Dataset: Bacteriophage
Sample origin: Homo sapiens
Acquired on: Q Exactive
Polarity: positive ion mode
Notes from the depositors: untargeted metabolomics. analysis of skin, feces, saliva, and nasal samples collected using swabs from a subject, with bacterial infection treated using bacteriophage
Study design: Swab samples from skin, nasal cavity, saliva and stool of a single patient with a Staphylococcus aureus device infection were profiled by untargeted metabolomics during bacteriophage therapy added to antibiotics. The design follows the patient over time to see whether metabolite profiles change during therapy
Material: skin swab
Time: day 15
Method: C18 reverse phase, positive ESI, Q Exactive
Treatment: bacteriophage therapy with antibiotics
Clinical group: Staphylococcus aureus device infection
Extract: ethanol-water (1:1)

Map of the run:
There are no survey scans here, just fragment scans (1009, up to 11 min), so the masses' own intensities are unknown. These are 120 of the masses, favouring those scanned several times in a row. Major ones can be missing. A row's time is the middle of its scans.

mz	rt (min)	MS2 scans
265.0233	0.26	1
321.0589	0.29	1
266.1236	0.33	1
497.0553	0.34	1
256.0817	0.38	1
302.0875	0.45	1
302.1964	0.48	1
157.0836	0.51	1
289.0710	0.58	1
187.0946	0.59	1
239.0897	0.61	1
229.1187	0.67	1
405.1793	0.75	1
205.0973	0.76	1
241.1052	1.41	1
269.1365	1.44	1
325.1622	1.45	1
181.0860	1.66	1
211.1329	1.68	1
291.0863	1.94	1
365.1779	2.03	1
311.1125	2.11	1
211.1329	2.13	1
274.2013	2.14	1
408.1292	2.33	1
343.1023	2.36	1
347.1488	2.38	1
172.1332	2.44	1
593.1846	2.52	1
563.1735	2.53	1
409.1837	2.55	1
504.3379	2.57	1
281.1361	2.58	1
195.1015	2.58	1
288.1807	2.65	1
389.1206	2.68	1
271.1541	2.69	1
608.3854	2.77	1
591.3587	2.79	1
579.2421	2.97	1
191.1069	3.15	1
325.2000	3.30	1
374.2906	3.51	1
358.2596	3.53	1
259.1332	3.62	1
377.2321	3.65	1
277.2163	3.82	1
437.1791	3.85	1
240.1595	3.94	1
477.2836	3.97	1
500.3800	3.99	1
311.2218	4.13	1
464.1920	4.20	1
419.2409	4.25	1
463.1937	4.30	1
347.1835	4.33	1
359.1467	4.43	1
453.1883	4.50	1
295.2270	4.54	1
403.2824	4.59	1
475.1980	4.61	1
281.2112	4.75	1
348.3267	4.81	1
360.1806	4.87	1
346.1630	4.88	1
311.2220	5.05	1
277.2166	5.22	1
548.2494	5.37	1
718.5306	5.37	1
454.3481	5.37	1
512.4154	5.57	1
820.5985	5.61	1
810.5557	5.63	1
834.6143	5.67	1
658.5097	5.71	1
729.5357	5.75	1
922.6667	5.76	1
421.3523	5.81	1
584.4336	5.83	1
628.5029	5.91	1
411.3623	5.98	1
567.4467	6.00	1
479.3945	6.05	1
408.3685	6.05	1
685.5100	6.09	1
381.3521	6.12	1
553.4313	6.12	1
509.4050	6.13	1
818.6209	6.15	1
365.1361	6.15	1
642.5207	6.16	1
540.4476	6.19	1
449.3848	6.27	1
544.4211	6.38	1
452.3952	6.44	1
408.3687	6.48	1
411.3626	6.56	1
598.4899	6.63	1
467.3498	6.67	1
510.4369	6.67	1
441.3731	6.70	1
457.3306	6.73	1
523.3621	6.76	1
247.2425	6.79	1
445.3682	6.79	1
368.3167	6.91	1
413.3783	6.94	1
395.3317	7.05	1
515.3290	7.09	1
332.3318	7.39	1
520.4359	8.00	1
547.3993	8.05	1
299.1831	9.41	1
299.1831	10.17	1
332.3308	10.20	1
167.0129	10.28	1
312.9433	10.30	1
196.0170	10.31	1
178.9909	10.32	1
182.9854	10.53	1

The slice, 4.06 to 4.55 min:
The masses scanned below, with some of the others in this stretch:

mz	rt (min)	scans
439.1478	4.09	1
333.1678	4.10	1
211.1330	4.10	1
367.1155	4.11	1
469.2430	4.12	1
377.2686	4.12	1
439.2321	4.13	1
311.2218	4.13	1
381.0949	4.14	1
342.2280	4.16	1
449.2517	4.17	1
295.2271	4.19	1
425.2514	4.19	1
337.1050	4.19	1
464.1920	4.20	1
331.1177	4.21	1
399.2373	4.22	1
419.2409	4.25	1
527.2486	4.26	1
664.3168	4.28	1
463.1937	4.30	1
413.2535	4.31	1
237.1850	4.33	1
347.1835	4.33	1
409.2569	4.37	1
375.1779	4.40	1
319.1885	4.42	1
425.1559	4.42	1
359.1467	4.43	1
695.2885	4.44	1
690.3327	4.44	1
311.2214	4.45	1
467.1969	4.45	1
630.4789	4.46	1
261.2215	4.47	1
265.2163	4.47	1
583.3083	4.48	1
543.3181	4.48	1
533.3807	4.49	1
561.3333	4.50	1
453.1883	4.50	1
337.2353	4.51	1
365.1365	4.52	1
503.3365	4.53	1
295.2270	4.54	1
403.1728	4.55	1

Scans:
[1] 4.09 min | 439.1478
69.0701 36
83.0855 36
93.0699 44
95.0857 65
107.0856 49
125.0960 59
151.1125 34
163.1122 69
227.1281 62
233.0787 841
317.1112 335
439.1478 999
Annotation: C21H24N2NaO7+; most likely C21H24N2O7 as [M+Na]+. No structure assigned. Likely class: Benzene and substituted derivatives.

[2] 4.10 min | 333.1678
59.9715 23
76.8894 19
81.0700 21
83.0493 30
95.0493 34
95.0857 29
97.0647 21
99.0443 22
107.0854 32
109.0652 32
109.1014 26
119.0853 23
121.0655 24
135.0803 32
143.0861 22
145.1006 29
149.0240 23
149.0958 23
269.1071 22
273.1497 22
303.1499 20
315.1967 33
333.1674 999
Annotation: Ion formula probably C17H26NaO5+.

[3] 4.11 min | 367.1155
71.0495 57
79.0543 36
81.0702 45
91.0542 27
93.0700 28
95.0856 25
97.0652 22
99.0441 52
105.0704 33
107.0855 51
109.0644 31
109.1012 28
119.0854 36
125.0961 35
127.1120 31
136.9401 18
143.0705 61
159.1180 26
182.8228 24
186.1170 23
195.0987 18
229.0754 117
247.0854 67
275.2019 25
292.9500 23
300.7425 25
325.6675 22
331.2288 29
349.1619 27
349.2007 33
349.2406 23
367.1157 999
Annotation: Ion formula probably C19H20NaO6+.
Possible structures for C19H20O6 [M+Na]+ (probability):
O=C(O)Cc1ccc(OCCCOc2ccc(CC(=O)O)cc2)cc1: 4%
COc1cc(OC)cc(C(=CC(=O)O)c2ccc(OC)c(OC)c2)c1: 3%
COc1ccc(C(=O)Cc2cc(OC)c(OC)cc2C=O)cc1OC: 3%
not listed: 90%

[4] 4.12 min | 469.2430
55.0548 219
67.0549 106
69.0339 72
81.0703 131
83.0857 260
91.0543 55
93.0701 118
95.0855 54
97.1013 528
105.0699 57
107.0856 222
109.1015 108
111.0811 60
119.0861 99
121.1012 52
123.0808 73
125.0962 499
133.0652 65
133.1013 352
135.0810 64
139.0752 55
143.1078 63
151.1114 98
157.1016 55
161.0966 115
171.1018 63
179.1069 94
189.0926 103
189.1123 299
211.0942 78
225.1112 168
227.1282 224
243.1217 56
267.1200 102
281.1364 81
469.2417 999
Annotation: Ion formula probably C24H37O9+.

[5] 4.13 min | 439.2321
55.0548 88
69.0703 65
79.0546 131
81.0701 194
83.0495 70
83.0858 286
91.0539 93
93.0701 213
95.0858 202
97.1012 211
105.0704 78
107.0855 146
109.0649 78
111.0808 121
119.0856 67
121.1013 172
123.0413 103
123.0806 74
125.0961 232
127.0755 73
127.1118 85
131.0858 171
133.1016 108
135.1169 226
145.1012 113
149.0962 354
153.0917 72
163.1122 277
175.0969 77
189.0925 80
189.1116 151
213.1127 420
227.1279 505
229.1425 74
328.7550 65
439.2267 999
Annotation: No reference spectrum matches. Ranked ion formulas (unconfirmed): C23H35O8+ 0.32. By mass alone: 163.1122 C11H15O+, 149.0962 C10H13O+, 135.1169 C10H15+, 125.0961 C8H13O+, 83.0858 C6H11+.

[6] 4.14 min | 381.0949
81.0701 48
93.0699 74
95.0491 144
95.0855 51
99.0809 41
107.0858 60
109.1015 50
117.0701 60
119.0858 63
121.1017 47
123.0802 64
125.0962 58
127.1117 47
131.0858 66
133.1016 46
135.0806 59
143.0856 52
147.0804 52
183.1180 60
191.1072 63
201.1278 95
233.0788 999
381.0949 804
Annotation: C19H18NaO7+; most likely C19H18O7 as [M+Na]+. No structure assigned. A better scan would help confirm this.

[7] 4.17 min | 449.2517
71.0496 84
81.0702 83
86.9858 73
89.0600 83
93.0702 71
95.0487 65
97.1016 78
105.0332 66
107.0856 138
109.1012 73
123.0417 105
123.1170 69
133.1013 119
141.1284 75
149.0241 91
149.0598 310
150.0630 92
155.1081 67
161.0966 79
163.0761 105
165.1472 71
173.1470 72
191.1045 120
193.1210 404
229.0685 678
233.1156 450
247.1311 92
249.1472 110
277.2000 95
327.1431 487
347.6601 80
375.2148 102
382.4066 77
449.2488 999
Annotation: Ion formula probably C23H38NaO7+.

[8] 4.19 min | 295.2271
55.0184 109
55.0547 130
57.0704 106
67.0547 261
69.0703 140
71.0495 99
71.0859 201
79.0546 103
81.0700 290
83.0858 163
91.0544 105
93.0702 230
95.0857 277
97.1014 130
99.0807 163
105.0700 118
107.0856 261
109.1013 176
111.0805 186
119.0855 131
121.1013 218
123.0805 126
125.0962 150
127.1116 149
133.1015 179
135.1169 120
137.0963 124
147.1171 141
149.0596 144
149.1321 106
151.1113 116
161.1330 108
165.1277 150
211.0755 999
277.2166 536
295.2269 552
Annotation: Composition C18H31O3+; not identified further.

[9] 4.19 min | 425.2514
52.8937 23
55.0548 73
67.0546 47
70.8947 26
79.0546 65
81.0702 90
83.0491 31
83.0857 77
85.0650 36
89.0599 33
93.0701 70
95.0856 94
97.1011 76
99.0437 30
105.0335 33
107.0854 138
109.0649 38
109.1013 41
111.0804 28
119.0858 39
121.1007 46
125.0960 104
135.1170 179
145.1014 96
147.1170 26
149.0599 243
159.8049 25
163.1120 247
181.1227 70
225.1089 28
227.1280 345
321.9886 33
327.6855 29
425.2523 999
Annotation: Ion formula probably C21H38NaO7+. This ion alone may not settle the call.

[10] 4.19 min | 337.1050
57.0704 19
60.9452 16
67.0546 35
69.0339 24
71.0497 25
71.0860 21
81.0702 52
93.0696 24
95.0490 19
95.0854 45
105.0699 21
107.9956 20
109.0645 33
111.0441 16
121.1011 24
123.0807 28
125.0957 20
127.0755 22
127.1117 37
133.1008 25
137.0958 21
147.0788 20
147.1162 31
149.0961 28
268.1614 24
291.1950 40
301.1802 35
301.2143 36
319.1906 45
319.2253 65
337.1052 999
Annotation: Ion formula probably C15H22KO6+.

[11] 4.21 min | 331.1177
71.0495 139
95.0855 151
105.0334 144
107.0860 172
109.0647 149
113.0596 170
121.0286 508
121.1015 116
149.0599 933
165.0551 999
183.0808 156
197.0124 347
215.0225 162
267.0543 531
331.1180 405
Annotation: Ion formula probably C18H19O6+.
Possible structures for C18H18O6 [M+H]+ (probability):
O=C(OCCOCCOC(=O)c1ccc(O)cc1)c1ccccc1 (in silico): 9%
O=C(OCCOCCOC(=O)c1ccccc1O)c1ccccc1 (in silico): 8%
not listed: 83%

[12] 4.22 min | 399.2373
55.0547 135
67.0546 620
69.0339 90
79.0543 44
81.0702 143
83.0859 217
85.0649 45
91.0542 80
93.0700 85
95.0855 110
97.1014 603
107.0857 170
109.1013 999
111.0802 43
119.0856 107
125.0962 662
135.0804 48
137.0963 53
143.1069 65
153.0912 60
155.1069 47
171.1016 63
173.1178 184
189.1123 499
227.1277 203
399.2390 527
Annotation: C21H35O7+; most likely C21H34O7 as [M+H]+. No structure assigned.

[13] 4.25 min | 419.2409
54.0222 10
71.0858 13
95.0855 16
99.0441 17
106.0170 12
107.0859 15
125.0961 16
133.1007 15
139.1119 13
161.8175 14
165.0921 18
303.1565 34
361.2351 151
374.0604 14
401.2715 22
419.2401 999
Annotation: Ion formula probably C22H36NaO6+.

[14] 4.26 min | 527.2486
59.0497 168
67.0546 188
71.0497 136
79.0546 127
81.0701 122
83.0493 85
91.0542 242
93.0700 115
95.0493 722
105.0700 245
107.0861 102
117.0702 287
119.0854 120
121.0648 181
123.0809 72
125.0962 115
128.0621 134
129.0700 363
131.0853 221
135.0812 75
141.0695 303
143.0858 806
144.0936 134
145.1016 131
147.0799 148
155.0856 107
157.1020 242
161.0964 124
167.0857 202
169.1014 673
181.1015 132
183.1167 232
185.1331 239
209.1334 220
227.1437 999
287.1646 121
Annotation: C26H39O11+; most likely C26H38O11 as [M+H]+. No structure assigned.

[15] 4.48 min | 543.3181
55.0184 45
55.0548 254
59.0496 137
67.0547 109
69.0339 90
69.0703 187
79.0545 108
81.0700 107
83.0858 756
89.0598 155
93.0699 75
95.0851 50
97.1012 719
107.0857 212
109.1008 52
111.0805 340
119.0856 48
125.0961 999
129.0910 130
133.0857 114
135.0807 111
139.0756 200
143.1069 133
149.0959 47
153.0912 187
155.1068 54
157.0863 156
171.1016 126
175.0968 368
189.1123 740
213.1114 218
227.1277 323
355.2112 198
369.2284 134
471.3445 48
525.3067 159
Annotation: Ion formula probably C28H47O10+. A better scan would help confirm this.

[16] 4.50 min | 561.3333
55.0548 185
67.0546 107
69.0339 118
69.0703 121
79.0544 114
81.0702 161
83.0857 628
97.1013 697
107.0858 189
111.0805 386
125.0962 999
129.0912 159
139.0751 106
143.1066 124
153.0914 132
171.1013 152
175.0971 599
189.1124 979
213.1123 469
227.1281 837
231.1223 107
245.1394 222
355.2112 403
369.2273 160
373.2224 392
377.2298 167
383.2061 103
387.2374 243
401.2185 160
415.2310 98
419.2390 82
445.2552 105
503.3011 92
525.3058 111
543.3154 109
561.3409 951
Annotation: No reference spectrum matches. No confident formula. By mass alone: 125.0962 C8H13O+, 111.0805 C7H11O+, 107.0858 C8H11+, 97.1013 C7H13+, 83.0857 C6H11+.

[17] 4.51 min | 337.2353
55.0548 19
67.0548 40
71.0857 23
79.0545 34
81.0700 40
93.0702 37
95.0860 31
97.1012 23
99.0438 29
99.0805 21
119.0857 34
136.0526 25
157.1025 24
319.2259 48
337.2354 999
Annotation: Ion formula probably C18H34NaO4+. A better scan would help confirm this.

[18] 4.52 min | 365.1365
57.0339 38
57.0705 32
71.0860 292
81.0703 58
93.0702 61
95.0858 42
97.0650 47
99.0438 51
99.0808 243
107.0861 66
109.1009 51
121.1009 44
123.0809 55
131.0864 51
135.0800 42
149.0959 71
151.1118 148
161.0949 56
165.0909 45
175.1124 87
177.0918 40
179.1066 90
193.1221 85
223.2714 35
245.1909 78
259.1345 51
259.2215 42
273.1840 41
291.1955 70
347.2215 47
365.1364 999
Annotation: Ion formula probably C20H22NaO5+. A better scan would help confirm this.

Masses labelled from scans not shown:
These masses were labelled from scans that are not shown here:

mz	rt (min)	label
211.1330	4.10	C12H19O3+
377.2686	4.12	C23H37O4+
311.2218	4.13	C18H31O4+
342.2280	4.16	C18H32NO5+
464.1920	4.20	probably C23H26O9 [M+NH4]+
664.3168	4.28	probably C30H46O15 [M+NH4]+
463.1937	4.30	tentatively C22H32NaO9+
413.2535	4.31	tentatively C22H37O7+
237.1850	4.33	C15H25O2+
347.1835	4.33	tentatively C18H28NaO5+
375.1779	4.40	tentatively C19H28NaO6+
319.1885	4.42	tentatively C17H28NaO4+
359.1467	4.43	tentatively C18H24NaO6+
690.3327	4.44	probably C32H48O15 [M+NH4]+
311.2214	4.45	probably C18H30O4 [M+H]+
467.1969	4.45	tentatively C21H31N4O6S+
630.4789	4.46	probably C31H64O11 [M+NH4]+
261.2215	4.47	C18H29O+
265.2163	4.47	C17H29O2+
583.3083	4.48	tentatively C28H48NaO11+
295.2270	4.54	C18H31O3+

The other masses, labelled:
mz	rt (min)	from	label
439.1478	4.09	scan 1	probably C21H24N2O7 [M+Na]+
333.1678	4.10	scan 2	tentatively C17H26NaO5+
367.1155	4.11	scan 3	tentatively C19H20NaO6+
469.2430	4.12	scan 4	tentatively C24H37O9+
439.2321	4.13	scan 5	unlabelled
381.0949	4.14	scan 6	probably C19H18O7 [M+Na]+
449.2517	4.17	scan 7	tentatively C23H38NaO7+
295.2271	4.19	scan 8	C18H31O3+
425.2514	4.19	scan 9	tentatively C21H38NaO7+
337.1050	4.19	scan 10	tentatively C15H22KO6+
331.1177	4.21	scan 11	tentatively C18H19O6+
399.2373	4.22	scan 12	probably C21H34O7 [M+H]+
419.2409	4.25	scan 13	tentatively C22H36NaO6+
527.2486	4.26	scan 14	probably C26H38O11 [M+H]+
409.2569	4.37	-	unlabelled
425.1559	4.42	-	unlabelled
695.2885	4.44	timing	probably [M+Na]+ of the molecule that gives 690.3327 (C32H48O15)
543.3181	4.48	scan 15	tentatively C28H47O10+
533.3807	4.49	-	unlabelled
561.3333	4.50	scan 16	unlabelled
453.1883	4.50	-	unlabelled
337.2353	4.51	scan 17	tentatively C18H34NaO4+
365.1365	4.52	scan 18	tentatively C20H22NaO5+
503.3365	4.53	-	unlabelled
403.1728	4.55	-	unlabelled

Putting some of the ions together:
- At 4.44 min, 2 masses probably come from one molecule, C32H48O15: 690.3327 [M+NH4]+ and 695.2885 [M+Na]+.